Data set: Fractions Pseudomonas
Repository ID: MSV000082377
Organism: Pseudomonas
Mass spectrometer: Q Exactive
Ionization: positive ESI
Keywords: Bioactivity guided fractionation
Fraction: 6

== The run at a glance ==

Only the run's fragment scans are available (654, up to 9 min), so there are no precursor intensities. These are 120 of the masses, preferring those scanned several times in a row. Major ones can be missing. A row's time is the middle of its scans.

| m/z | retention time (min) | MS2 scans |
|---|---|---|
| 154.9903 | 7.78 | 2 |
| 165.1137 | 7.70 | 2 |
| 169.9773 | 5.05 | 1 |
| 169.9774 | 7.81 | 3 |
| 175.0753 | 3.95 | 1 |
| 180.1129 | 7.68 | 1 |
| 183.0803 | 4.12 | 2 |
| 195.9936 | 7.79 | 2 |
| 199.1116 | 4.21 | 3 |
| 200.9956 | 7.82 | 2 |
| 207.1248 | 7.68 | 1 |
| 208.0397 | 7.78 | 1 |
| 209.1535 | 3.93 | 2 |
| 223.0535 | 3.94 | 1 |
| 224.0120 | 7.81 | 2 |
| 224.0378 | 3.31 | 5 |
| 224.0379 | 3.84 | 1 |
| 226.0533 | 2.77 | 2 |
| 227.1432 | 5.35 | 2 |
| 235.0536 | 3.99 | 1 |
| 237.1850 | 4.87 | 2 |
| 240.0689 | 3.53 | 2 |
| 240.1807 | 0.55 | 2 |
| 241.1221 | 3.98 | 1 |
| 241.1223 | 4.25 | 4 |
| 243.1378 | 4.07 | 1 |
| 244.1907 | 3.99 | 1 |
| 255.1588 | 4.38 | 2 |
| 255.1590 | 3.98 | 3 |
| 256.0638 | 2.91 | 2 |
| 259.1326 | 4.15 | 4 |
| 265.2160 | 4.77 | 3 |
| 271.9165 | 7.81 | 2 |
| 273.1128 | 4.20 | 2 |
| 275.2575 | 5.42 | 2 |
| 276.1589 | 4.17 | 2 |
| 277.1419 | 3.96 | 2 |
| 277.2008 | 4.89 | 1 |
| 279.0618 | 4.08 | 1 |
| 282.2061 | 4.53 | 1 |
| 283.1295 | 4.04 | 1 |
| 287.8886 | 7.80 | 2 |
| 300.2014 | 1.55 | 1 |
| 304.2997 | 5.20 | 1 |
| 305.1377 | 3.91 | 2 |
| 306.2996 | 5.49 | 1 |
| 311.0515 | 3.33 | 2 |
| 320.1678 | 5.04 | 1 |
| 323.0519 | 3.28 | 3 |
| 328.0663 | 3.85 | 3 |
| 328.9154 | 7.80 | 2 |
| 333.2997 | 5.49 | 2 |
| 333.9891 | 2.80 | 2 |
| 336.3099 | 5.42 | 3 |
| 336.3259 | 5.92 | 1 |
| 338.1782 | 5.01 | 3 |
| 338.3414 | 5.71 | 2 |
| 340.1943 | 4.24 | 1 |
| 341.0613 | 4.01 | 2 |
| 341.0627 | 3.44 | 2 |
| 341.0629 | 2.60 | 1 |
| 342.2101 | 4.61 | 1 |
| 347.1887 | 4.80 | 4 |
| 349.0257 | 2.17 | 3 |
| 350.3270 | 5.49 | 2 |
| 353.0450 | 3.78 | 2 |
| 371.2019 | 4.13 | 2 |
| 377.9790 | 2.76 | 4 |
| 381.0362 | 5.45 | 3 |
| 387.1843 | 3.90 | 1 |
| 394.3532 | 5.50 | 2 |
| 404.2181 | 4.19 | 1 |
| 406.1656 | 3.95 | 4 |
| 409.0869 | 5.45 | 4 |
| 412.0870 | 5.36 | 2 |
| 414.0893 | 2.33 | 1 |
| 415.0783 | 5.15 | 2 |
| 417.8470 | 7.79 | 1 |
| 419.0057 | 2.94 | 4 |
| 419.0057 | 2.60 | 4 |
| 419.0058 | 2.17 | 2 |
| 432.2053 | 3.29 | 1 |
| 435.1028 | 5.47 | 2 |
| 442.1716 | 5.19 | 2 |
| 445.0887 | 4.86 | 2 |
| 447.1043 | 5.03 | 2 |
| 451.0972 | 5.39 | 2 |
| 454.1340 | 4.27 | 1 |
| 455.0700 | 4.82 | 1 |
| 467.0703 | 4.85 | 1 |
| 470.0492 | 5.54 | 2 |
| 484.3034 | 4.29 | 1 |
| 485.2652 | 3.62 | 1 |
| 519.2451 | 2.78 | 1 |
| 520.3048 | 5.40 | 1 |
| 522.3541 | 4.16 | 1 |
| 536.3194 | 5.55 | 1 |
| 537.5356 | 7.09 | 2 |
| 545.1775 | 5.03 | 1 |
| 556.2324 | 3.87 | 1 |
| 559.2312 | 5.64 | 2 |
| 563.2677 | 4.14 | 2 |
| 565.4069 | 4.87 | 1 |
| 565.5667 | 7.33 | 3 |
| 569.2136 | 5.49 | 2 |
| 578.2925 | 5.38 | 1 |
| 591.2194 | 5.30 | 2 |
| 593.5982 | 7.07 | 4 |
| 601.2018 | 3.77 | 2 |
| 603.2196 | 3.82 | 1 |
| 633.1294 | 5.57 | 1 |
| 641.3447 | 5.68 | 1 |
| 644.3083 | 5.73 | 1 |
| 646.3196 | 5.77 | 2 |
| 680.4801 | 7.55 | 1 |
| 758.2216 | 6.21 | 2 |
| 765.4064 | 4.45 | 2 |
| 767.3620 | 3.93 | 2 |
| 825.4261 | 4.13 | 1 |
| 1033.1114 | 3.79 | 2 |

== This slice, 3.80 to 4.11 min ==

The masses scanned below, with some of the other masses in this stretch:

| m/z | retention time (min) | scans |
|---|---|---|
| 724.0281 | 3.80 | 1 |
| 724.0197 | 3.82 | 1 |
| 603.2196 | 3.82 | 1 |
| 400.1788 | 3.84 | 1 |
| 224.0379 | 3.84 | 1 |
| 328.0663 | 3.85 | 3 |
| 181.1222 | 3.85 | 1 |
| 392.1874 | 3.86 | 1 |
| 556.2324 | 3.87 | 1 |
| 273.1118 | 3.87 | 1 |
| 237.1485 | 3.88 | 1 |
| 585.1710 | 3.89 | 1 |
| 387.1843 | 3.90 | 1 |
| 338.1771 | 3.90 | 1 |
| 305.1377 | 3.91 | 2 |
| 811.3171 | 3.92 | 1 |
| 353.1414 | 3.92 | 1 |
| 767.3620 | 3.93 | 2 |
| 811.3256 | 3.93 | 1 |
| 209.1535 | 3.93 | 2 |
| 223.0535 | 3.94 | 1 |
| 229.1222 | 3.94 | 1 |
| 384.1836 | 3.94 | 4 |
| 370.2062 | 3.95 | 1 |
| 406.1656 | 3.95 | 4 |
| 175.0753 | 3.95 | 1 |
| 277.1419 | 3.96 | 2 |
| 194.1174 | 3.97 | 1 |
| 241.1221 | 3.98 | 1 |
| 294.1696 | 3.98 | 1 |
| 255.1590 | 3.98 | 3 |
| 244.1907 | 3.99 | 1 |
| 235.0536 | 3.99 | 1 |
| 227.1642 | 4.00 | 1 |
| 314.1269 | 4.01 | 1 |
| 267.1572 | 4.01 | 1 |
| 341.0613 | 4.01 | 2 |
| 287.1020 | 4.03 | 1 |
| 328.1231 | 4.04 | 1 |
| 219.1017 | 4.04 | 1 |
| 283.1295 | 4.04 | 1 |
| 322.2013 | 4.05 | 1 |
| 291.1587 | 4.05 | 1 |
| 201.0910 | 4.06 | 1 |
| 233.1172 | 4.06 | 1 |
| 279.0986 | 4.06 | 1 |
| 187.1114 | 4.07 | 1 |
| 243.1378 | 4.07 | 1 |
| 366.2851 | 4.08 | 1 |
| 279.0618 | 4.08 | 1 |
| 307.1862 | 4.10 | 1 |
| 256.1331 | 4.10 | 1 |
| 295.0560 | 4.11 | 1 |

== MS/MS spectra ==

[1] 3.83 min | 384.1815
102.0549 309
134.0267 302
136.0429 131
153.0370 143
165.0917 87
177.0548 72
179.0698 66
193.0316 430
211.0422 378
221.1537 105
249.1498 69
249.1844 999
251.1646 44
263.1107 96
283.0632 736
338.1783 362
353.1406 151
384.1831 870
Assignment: Tentative composition C19H30NO5S+.
Assigned peaks: m/z 102.0549 C4H8NO2+; m/z 134.0267 C4H8NO2S+; m/z 136.0429 C4H10NO2S+; m/z 153.0370 C8H9OS+; m/z 165.0917 C10H13O2+; m/z 177.0548 C10H9O3+; m/z 179.0698 C10H11O3+; m/z 193.0316 C10H9O2S+; m/z 211.0422 C10H11O3S+; m/z 221.1537 C14H21O2+; m/z 249.1844 C16H25O2+; m/z 251.1646 C15H23O3+; m/z 263.1107 C15H19O2S+; m/z 283.0632 C13H15O5S+; m/z 338.1783 C18H28NO3S+ (loss of CH2O2); m/z 353.1406 C18H25O5S+ (loss of CH5N); m/z 384.1831 C19H30NO5S+ precursor

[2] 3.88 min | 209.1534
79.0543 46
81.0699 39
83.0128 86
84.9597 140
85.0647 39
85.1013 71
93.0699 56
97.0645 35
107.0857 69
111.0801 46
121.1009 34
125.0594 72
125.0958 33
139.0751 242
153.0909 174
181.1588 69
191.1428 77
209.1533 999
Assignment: Composition C13H21O2+; not identified further.
Assigned peaks: m/z 79.0543 C6H7+; m/z 81.0699 C6H9+; m/z 83.0128 C4H3O2+; m/z 85.0647 C5H9O+; m/z 85.1013 C6H13+; m/z 93.0699 C7H9+; m/z 97.0645 C6H9O+; m/z 107.0857 C8H11+; m/z 111.0801 C7H11O+ (loss of C6H10O); m/z 121.1009 C9H13+ (loss of C4H8O2); m/z 125.0594 C7H9O2+ (loss of C6H12); m/z 125.0958 C8H13O+ (loss of C5H8O); m/z 139.0751 C8H11O2+ (loss of C5H10); m/z 153.0909 C9H13O2+ (loss of C4H8); m/z 181.1588 C12H21O+ (loss of CO); m/z 191.1428 C13H19O+ (loss of H2O); m/z 209.1533 C13H21O2+ precursor

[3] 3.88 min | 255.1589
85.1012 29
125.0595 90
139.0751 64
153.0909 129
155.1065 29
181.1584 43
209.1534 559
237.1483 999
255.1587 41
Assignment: Ion C14H23O4+, likely [M+H]+ of C14H22O4; structure open.
Assigned peaks: m/z 125.0595 C7H9O2+; m/z 139.0751 C8H11O2+; m/z 153.0909 C9H13O2+; m/z 181.1584 C12H21O+ (loss of C2H2O3); m/z 209.1534 C13H21O2+ (loss of CH2O2); m/z 237.1483 C14H21O3+ (loss of H2O); m/z 255.1587 C14H23O4+ precursor

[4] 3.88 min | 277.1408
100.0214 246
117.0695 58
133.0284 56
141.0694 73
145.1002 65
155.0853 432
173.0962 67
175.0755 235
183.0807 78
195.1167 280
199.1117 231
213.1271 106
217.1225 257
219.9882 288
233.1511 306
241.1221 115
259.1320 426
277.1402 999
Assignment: Comes out with scan 3, and together they fit one molecule, C14H22O4, as [M+H]+ there and [M+Na]+ here. The ion is then C14H22NaO4+.
Assigned peaks: m/z 117.0695 C9H9+; m/z 133.0284 C8H5O2+; m/z 141.0694 C11H9+; m/z 145.1002 C11H13+; m/z 155.0853 C12H11+; m/z 173.0962 C12H13O+; m/z 175.0755 C11H11O2+; m/z 199.1117 C14H15O+; m/z 217.1225 C14H17O2+; m/z 233.1511 C13H22NaO2+ (loss of CO2); m/z 277.1402 C14H22NaO4+ precursor

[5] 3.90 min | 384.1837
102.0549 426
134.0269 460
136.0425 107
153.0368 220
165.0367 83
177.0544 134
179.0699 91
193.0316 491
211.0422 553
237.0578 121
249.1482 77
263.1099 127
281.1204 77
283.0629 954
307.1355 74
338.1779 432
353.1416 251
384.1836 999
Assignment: Tentative composition C19H30NO5S+.
Assigned peaks: m/z 102.0549 C4H8NO2+; m/z 134.0269 C4H8NO2S+; m/z 136.0425 C4H10NO2S+; m/z 153.0368 C8H9OS+; m/z 165.0367 C9H9OS+; m/z 177.0544 C10H9O3+; m/z 179.0699 C10H11O3+; m/z 193.0316 C10H9O2S+; m/z 211.0422 C10H11O3S+; m/z 237.0578 C12H13O3S+; m/z 249.1482 C15H21O3+; m/z 263.1099 C15H19O2S+; m/z 281.1204 C15H21O3S+; m/z 283.0629 C13H15O5S+; m/z 307.1355 C17H23O3S+ (loss of C2H7NO2); m/z 338.1779 C18H28NO3S+ (loss of CH2O2); m/z 353.1416 C18H25O5S+ (loss of CH5N); m/z 384.1836 C19H30NO5S+ precursor

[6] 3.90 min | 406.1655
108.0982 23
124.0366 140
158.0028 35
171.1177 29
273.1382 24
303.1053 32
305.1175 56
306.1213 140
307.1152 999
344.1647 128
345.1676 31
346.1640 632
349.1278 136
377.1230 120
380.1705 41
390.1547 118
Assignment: Tentative composition C19H29NNaO5S+. This ion alone may not settle the call.

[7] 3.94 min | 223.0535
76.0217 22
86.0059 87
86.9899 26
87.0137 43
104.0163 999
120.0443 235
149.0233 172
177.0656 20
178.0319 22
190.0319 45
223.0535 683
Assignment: Ion C10H11N2O2S+, likely [M+H]+ of C10H10N2O2S; structure open.
Chance of each structure for C10H10N2O2S [M+H]+: pulicatin G, NC(=O)C1CSC(c2ccccc2O)=N1 (14%); ON=CC1CSC(c2ccccc2O)=N1 (in silico) (5%); none of these (81%)
Assigned peaks: m/z 86.0059 C3H4NS+; m/z 104.0163 C3H6NOS+; m/z 120.0443 C7H6NO+; m/z 223.0535 C10H11N2O2S+ precursor

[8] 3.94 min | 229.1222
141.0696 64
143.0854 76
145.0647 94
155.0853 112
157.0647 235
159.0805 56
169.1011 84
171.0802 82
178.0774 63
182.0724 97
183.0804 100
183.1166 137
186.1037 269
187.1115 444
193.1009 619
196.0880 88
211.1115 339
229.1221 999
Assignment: Composition C15H17O2+; not identified further.
Assigned peaks: m/z 141.0696 C11H9+ (loss of C4H8O2); m/z 143.0854 C11H11+ (loss of C4H6O2); m/z 145.0647 C10H9O+ (loss of C5H8O); m/z 155.0853 C12H11+ (loss of C3H6O2); m/z 157.0647 C11H9O+ (loss of C4H8O); m/z 159.0805 C11H11O+ (loss of C4H6O); m/z 169.1011 C13H13+ (loss of C2H4O2); m/z 171.0802 C12H11O+ (loss of C3H6O); m/z 178.0774 C14H10+•; m/z 182.0724 C13H10O+•; m/z 183.0804 C13H11O+ (loss of C2H6O); m/z 183.1166 C14H15+ (loss of CH2O2); m/z 186.1037 C13H14O+•; m/z 187.1115 C13H15O+ (loss of C2H2O); m/z 193.1009 C15H13+ (loss of 2 H2O); m/z 196.0880 C14H12O+•; m/z 211.1115 C15H15O+ (loss of H2O); m/z 229.1221 C15H17O2+ precursor

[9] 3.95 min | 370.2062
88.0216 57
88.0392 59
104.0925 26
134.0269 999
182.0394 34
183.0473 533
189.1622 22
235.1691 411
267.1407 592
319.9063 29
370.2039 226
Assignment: Ion C19H32NO4S+, likely [M+H]+ of C19H31NO4S; structure open. Class: Carboxylic acids and derivatives.
Assigned peaks: m/z 88.0216 C3H6NS+; m/z 88.0392 C3H6NO2+; m/z 134.0269 C4H8NO2S+; m/z 183.0473 C9H11O2S+; m/z 235.1691 C15H23O2+; m/z 267.1407 C15H23O2S+; m/z 370.2039 C19H32NO4S+ precursor

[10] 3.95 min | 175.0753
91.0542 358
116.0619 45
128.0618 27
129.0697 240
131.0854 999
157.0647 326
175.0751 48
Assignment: Composition C11H11O2+; not identified further.
Assigned peaks: m/z 91.0542 C7H7+ (loss of C4H4O2); m/z 129.0697 C10H9+ (loss of CH2O2); m/z 131.0854 C10H11+ (loss of CO2); m/z 157.0647 C11H9O+ (loss of H2O); m/z 175.0751 C11H11O2+ precursor

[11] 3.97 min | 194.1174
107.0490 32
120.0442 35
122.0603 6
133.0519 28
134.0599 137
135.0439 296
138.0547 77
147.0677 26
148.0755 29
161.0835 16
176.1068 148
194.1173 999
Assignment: Ion C11H16NO2+, likely [M+H]+ of C11H15NO2; structure open.
Assigned peaks: m/z 107.0490 C7H7O+ (loss of C4H9NO); m/z 120.0442 C7H6NO+ (loss of C4H10O); m/z 134.0599 C8H8NO+ (loss of C3H8O); m/z 135.0439 C8H7O2+ (loss of C3H9N); m/z 138.0547 C7H8NO2+ (loss of C4H8); m/z 148.0755 C9H10NO+ (loss of C2H6O); m/z 176.1068 C11H14NO+ (loss of H2O); m/z 194.1173 C11H16NO2+ precursor

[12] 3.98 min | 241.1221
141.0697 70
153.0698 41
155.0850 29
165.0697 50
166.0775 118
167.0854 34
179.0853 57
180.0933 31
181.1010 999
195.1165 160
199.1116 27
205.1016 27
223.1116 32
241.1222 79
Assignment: Composition C16H17O2+; not identified further.
Assigned peaks: m/z 141.0697 C11H9+; m/z 153.0698 C12H9+ (loss of C4H8O2); m/z 165.0697 C13H9+ (loss of C3H8O2); m/z 166.0775 C13H10+•; m/z 179.0853 C14H11+ (loss of C2H6O2); m/z 181.1010 C14H13+ (loss of C2H4O2); m/z 195.1165 C15H15+ (loss of CH2O2); m/z 241.1222 C16H17O2+ precursor

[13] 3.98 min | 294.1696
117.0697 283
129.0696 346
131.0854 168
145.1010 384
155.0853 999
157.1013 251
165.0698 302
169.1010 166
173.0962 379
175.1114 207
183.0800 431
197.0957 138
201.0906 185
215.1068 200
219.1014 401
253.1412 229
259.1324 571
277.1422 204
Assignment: Composition C16H24NO4+; not identified further.
Assigned peaks: m/z 117.0697 C9H9+; m/z 129.0696 C10H9+; m/z 131.0854 C10H11+; m/z 145.1010 C11H13+; m/z 155.0853 C12H11+; m/z 157.1013 C12H13+; m/z 165.0698 C13H9+; m/z 169.1010 C13H13+; m/z 173.0962 C12H13O+; m/z 175.1114 C12H15O+; m/z 183.0800 C13H11O+; m/z 197.0957 C14H13O+; m/z 201.0906 C13H13O2+; m/z 215.1068 C14H15O2+; m/z 219.1014 C13H15O3+ (loss of C3H9NO); m/z 259.1324 C16H19O3+ (loss of H2O + NH3); m/z 277.1422 C16H21O4+ (loss of NH3)

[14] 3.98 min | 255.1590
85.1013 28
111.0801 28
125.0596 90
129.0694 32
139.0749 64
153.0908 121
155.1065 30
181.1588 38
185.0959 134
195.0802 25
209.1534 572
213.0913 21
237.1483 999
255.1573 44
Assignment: Ion C14H23O4+, likely [M+H]+ of C14H22O4; structure open.
Assigned peaks: m/z 125.0596 C7H9O2+; m/z 139.0749 C8H11O2+; m/z 153.0908 C9H13O2+; m/z 185.0959 C13H13O+; m/z 209.1534 C13H21O2+ (loss of CH2O2); m/z 237.1483 C14H21O3+ (loss of H2O); m/z 255.1573 C14H23O4+ precursor

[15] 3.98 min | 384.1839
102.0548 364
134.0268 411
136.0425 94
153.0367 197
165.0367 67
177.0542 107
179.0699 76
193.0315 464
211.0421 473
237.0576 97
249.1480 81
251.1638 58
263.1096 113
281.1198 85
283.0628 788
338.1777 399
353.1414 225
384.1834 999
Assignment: Tentative composition C19H30NO5S+.
Assigned peaks: m/z 102.0548 C4H8NO2+; m/z 134.0268 C4H8NO2S+; m/z 136.0425 C4H10NO2S+; m/z 153.0367 C8H9OS+; m/z 165.0367 C9H9OS+; m/z 177.0542 C10H9O3+; m/z 179.0699 C10H11O3+; m/z 193.0315 C10H9O2S+; m/z 211.0421 C10H11O3S+; m/z 237.0576 C12H13O3S+; m/z 249.1480 C15H21O3+; m/z 251.1638 C15H23O3+; m/z 263.1096 C15H19O2S+; m/z 281.1198 C15H21O3S+; m/z 283.0628 C13H15O5S+; m/z 338.1777 C18H28NO3S+ (loss of CH2O2); m/z 353.1414 C18H25O5S+ (loss of CH5N); m/z 384.1834 C19H30NO5S+ precursor

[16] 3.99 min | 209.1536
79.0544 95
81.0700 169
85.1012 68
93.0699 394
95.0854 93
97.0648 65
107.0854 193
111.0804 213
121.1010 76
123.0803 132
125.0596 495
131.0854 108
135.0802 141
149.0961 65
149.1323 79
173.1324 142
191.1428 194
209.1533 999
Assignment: Composition C13H21O2+; not identified further.
Assigned peaks: m/z 79.0544 C6H7+; m/z 81.0700 C6H9+; m/z 85.1012 C6H13+; m/z 93.0699 C7H9+; m/z 95.0854 C7H11+; m/z 97.0648 C6H9O+; m/z 107.0854 C8H11+; m/z 111.0804 C7H11O+ (loss of C6H10O); m/z 121.1010 C9H13+ (loss of C4H8O2); m/z 123.0803 C8H11O+ (loss of C5H10O); m/z 125.0596 C7H9O2+ (loss of C6H12); m/z 131.0854 C10H11+; m/z 135.0802 C9H11O+ (loss of C4H10O); m/z 149.0961 C10H13O+ (loss of C3H8O); m/z 149.1323 C11H17+ (loss of C2H4O2); m/z 173.1324 C13H17+ (loss of 2 H2O); m/z 191.1428 C13H19O+ (loss of H2O); m/z 209.1533 C13H21O2+ precursor

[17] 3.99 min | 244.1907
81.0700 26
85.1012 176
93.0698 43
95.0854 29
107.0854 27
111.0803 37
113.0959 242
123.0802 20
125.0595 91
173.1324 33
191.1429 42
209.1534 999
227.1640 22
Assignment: Composition C13H26NO3+; not identified further.
Assigned peaks: m/z 85.1012 C6H13+; m/z 93.0698 C7H9+; m/z 113.0959 C7H13O+; m/z 125.0595 C7H9O2+; m/z 191.1429 C13H19O+ (loss of 2 H2O + NH3); m/z 209.1534 C13H21O2+ (loss of H2O + NH3)

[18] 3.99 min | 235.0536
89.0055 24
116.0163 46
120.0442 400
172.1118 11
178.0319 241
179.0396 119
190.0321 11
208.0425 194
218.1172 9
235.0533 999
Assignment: Ion C11H11N2O2S+, likely [M+H]+ of C11H10N2O2S; structure open.
Chance of each structure for C11H10N2O2S [M+H]+: N#CC(O)C1CSC(c2ccccc2O)=N1 (in silico) (17%); none of these (83%)
Assigned peaks: m/z 89.0055 C3H5OS+; m/z 116.0163 C4H6NOS+; m/z 120.0442 C7H6NO+; m/z 178.0319 C9H8NOS+ (loss of C2H3NO); m/z 179.0396 C9H9NOS+•; m/z 208.0425 C10H10NO2S+ (loss of HCN); m/z 235.0533 C11H11N2O2S+ precursor

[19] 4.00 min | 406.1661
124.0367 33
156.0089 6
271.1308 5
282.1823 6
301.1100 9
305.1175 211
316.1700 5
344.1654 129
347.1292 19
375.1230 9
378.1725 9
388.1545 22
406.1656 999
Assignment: Precursor loses H2O to 388.1545. Tentative formulas, best first: C19H29NNaO5S+ 0.20.

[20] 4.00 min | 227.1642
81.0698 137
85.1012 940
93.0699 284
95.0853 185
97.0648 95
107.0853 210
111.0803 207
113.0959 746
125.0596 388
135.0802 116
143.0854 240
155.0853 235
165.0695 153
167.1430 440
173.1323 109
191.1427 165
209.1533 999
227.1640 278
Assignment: Composition C13H23O3+; not identified further.
Assigned peaks: m/z 81.0698 C6H9+; m/z 85.1012 C6H13+; m/z 93.0699 C7H9+; m/z 95.0853 C7H11+; m/z 97.0648 C6H9O+; m/z 107.0853 C8H11+; m/z 111.0803 C7H11O+; m/z 113.0959 C7H13O+; m/z 125.0596 C7H9O2+; m/z 143.0854 C11H11+; m/z 167.1430 C11H19O+ (loss of C2H4O2); m/z 173.1323 C13H17+ (loss of 3 H2O); m/z 191.1427 C13H19O+ (loss of 2 H2O); m/z 209.1533 C13H21O2+ (loss of H2O); m/z 227.1640 C13H23O3+ precursor

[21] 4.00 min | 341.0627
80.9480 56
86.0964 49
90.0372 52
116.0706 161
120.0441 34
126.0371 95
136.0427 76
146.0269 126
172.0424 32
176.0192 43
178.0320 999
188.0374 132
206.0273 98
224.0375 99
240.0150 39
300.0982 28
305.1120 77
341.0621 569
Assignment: Ion C14H17N2O4S2+, likely [M+H]+ of C14H16N2O4S2; structure open. Class: Carboxylic acids and derivatives.
Assigned peaks: m/z 86.0964 C5H12N+; m/z 90.0372 C3H8NS+; m/z 116.0706 C5H10NO2+; m/z 126.0371 C6H8NS+; m/z 136.0427 C4H10NO2S+; m/z 146.0269 C5H8NO2S+; m/z 176.0192 C6H10NOS2+; m/z 178.0320 C9H8NOS+; m/z 188.0374 C7H10NO3S+; m/z 206.0273 C10H8NO2S+; m/z 224.0375 C10H10NO3S+; m/z 341.0621 C14H17N2O4S2+ precursor

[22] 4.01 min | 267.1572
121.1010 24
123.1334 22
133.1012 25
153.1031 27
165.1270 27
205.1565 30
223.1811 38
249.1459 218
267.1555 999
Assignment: Tentative composition C13H24NaO4+.
Assigned peaks: m/z 121.1010 C9H13+; m/z 133.1012 C10H13+; m/z 165.1270 C11H17O+; m/z 205.1565 C12H22NaO+ (loss of CH2O3); m/z 249.1459 C13H22NaO3+ (loss of H2O); m/z 267.1555 C13H24NaO4+ precursor

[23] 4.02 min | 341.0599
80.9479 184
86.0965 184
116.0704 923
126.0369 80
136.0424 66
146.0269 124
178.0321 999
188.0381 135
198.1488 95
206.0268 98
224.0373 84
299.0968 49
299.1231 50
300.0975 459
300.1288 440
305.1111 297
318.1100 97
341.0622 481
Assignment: Low-mass fragments fit 116.0704 C5H10NO2+, 86.0965 C5H12N+. Possible markers: 86.0965 (leucine or isoleucine immonium).

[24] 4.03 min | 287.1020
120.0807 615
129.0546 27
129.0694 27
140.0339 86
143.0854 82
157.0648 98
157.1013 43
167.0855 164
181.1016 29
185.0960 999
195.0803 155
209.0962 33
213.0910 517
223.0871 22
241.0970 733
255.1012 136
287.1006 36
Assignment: Tentative composition C15H15N2O4+.
Assigned peaks: m/z 120.0807 C8H10N+; m/z 140.0339 C6H6NO3+; m/z 143.0854 C11H11+; m/z 157.0648 C11H9O+; m/z 157.1013 C12H13+; m/z 167.0855 C13H11+; m/z 185.0960 C13H13O+; m/z 195.0803 C14H11O+ (loss of CH4N2O3); m/z 213.0910 C14H13O2+ (loss of CH2N2O2); m/z 241.0970 C14H13N2O2+ (loss of CH2O2); m/z 287.1006 C15H15N2O4+ precursor

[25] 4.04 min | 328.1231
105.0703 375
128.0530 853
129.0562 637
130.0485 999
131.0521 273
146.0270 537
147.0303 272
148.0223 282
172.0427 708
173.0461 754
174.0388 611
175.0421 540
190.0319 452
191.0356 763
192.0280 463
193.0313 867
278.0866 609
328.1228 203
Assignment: Low-mass fragments fit 105.0703 C8H9+.

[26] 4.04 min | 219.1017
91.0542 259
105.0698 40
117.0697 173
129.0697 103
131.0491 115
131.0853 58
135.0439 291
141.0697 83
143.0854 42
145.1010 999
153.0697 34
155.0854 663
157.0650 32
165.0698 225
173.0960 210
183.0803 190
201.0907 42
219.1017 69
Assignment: Composition C13H15O3+; not identified further.
Assigned peaks: m/z 91.0542 C7H7+; m/z 105.0698 C8H9+; m/z 117.0697 C9H9+; m/z 129.0697 C10H9+ (loss of C3H6O3); m/z 131.0491 C9H7O+ (loss of C4H8O2); m/z 131.0853 C10H11+ (loss of C3H4O3); m/z 135.0439 C8H7O2+ (loss of C5H8O); m/z 141.0697 C11H9+ (loss of C2H6O3); m/z 143.0854 C11H11+ (loss of C2H4O3); m/z 145.1010 C11H13+ (loss of C2H2O3); m/z 155.0854 C12H11+ (loss of CH2O2 + H2O); m/z 165.0698 C13H9+ (loss of 3 H2O); m/z 173.0960 C12H13O+ (loss of CH2O2); m/z 183.0803 C13H11O+ (loss of 2 H2O); m/z 201.0907 C13H13O2+ (loss of H2O); m/z 219.1017 C13H15O3+ precursor

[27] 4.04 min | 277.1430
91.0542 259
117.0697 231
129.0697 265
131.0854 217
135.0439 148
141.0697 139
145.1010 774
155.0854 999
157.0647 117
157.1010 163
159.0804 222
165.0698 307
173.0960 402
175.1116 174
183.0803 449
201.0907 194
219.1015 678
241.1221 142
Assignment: Elutes with scan 3, and the two masses fit one molecule, C14H22O4, as [M+H]+ there and [M+Na]+ here. From this scan alone: Composition C16H21O4+; not identified further.
Assigned peaks: m/z 91.0542 C7H7+; m/z 117.0697 C9H9+; m/z 129.0697 C10H9+; m/z 131.0854 C10H11+; m/z 135.0439 C8H7O2+; m/z 141.0697 C11H9+; m/z 145.1010 C11H13+; m/z 155.0854 C12H11+; m/z 157.0647 C11H9O+; m/z 157.1010 C12H13+; m/z 159.0804 C11H11O+; m/z 165.0698 C13H9+; m/z 173.0960 C12H13O+; m/z 175.1116 C12H15O+; m/z 183.0803 C13H11O+; m/z 201.0907 C13H13O2+ (loss of C3H8O2); m/z 219.1015 C13H15O3+ (loss of C3H6O); m/z 241.1221 C16H17O2+ (loss of 2 H2O)

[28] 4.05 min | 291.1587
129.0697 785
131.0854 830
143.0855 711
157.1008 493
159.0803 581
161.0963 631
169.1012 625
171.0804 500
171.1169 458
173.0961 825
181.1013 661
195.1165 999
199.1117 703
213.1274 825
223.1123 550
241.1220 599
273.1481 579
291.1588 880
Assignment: Tentatively the lipid FA 16:6;O2 methyl ester (C17H22O4, [M+H]+).
Assigned peaks: m/z 129.0697 C10H9+; m/z 131.0854 C10H11+; m/z 143.0855 C11H11+; m/z 157.1008 C12H13+; m/z 159.0803 C11H11O+; m/z 161.0963 C11H13O+; m/z 169.1012 C13H13+; m/z 171.0804 C12H11O+; m/z 171.1169 C13H15+; m/z 173.0961 C12H13O+; m/z 181.1013 C14H13+; m/z 195.1165 C15H15+; m/z 199.1117 C14H15O+ (loss of C3H8O3); m/z 213.1274 C15H17O+ (loss of C2H6O3); m/z 223.1123 C16H15O+; m/z 241.1220 C16H17O2+; m/z 273.1481 C17H21O3+ (loss of H2O); m/z 291.1588 C17H23O4+ precursor

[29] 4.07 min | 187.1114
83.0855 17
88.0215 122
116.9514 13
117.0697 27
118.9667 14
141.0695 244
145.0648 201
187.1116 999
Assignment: Ion C13H15O+, likely [M+H]+ of C13H14O; structure open.
Chance of each structure for C13H14O [M+H]+: 1,3,3a,4,5,6-hexahydrophenalen-2-one, O=C1Cc2cccc3c2C(CCC3)C1 (8%); 1,2,3,4,4a,9a-hexahydrofluoren-9-one, O=C1c2ccccc2C2CCCCC12 (5%); none of these (87%)
Assigned peaks: m/z 83.0855 C6H11+; m/z 117.0697 C9H9+ (loss of C4H6O); m/z 141.0695 C11H9+ (loss of C2H6O); m/z 145.0648 C10H9O+ (loss of C3H6); m/z 187.1116 C13H15O+ precursor

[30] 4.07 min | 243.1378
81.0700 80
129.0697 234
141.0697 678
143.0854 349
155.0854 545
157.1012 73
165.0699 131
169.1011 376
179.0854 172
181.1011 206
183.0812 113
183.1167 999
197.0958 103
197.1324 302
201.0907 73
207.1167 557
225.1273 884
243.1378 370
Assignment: Composition C16H19O2+; not identified further.
Chance of each structure: 6-[2-[(E)-3-hydroxybut-1-enyl]phenyl]hex-5-enoic acid, CC(O)C=Cc1ccccc1C=CCCCC(=O)O as [M+H-H2O]+ (38%); O=C1CCC2(O1)C1CCC2Cc2ccccc2C1 as [M+H]+ (4%); O=C(O)CCC1(O)C2CCC1Cc1ccccc1C2 as [M+H-H2O]+ (3%); none of these (55%)
Assigned peaks: m/z 81.0700 C6H9+; m/z 129.0697 C10H9+; m/z 141.0697 C11H9+; m/z 143.0854 C11H11+; m/z 155.0854 C12H11+ (loss of C4H8O2); m/z 157.1012 C12H13+ (loss of C4H6O2); m/z 165.0699 C13H9+; m/z 169.1011 C13H13+ (loss of C3H6O2); m/z 179.0854 C14H11+; m/z 181.1011 C14H13+ (loss of C2H6O2); m/z 183.0812 C13H11O+ (loss of C3H8O); m/z 183.1167 C14H15+ (loss of C2H4O2); m/z 197.0958 C14H13O+ (loss of C2H6O); m/z 197.1324 C15H17+ (loss of CH2O2); m/z 201.0907 C13H13O2+ (loss of C3H6); m/z 207.1167 C16H15+ (loss of 2 H2O); m/z 225.1273 C16H17O+ (loss of H2O); m/z 243.1378 C16H19O2+ precursor

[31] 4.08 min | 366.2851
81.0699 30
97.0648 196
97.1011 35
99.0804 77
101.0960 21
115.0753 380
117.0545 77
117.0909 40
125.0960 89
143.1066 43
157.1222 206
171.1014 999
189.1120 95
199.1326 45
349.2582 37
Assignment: Ion C18H40NO6+, likely [M+NH4]+ of C18H36O6; structure open. This scan alone may not settle the call.
Chance of each structure for C18H36O6 [M+NH4]+: C=CCOCC(C)OCC(C)OCC(C)OCC(C)OCC(C)O (14%); CC1COC(C)COC(C)COC(C)COC(C)COC(C)CO1 (9%); 1,5,9,13,17,21-hexaoxacyclotetracosane, C1COCCCOCCCOCCCOCCCOCCCOC1 (6%); C=CCOC(C)COC(C)COC(C)COC(C)COC(C)CO (3%); none of these (68%)
Assigned peaks: m/z 97.0648 C6H9O+; m/z 99.0804 C6H11O+; m/z 115.0753 C6H11O2+; m/z 117.0545 C5H9O3+; m/z 125.0960 C8H13O+; m/z 143.1066 C8H15O2+; m/z 157.1222 C9H17O2+; m/z 171.1014 C9H15O3+; m/z 189.1120 C9H17O4+; m/z 199.1326 C11H19O3+

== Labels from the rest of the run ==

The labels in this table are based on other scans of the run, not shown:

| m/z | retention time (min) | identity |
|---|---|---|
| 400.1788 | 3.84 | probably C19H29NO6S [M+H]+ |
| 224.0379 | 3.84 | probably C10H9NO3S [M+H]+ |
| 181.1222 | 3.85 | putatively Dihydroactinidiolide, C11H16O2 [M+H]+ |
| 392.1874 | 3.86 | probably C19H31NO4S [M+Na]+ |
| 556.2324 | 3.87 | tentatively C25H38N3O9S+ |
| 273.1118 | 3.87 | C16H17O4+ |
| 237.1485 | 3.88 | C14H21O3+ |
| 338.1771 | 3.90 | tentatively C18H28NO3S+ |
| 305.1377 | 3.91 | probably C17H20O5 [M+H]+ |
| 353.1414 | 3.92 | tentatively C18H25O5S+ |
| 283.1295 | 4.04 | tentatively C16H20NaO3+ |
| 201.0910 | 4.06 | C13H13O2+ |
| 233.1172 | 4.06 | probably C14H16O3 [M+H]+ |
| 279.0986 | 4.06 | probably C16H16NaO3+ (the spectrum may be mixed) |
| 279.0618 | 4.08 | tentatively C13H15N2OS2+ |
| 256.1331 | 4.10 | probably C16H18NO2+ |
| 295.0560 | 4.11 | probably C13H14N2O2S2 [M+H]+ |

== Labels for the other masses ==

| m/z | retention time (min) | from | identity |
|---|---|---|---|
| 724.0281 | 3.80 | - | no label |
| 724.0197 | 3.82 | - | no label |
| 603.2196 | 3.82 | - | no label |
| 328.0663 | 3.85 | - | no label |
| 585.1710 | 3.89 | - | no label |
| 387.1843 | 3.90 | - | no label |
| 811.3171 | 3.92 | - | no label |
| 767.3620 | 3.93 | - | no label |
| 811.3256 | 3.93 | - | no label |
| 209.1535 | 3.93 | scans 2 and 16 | C13H21O2+ |
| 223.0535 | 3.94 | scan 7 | probably C10H10N2O2S [M+H]+ |
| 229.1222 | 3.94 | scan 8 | C15H17O2+ |
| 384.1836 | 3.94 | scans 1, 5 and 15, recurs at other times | tentatively C19H30NO5S+ (perhaps background, or a peak's tail) |
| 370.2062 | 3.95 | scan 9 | probably C19H31NO4S [M+H]+ |
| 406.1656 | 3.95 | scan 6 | tentatively C19H29NNaO5S+ |
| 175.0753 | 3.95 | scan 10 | C11H11O2+ |
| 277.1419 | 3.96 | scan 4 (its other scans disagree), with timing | probably [M+Na]+ of the molecule that gives 255.1590 (C14H22O4) |
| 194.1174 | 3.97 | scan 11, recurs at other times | probably C11H15NO2 [M+H]+ (perhaps background, or a peak's tail) |
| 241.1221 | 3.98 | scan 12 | C16H17O2+ |
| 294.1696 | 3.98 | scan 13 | C16H24NO4+ |
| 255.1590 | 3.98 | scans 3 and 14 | probably C14H22O4 [M+H]+ |
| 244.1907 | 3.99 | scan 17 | C13H26NO3+ |
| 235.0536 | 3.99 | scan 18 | probably C11H10N2O2S [M+H]+ |
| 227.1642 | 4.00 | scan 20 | C13H23O3+ |
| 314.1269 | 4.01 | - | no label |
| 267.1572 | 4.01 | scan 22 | tentatively C13H24NaO4+ |
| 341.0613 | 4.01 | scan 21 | probably C14H16N2O4S2 [M+H]+ |
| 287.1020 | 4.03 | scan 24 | tentatively C15H15N2O4+ |
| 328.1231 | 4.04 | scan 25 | no label |
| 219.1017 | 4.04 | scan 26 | C13H15O3+ |
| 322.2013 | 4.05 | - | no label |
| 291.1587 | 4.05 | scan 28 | tentatively FA 16:6;O2 methyl ester, C17H22O4 [M+H]+ |
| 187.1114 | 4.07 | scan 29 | probably C13H14O [M+H]+ |
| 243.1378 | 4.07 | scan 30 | C16H19O2+ |
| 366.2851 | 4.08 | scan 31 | probably C18H36O6 [M+NH4]+ |
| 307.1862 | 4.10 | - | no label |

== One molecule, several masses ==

- At 3.98 min, 2 masses probably come from one molecule, C14H22O4: 255.1590 [M+H]+ and 277.1419 [M+Na]+.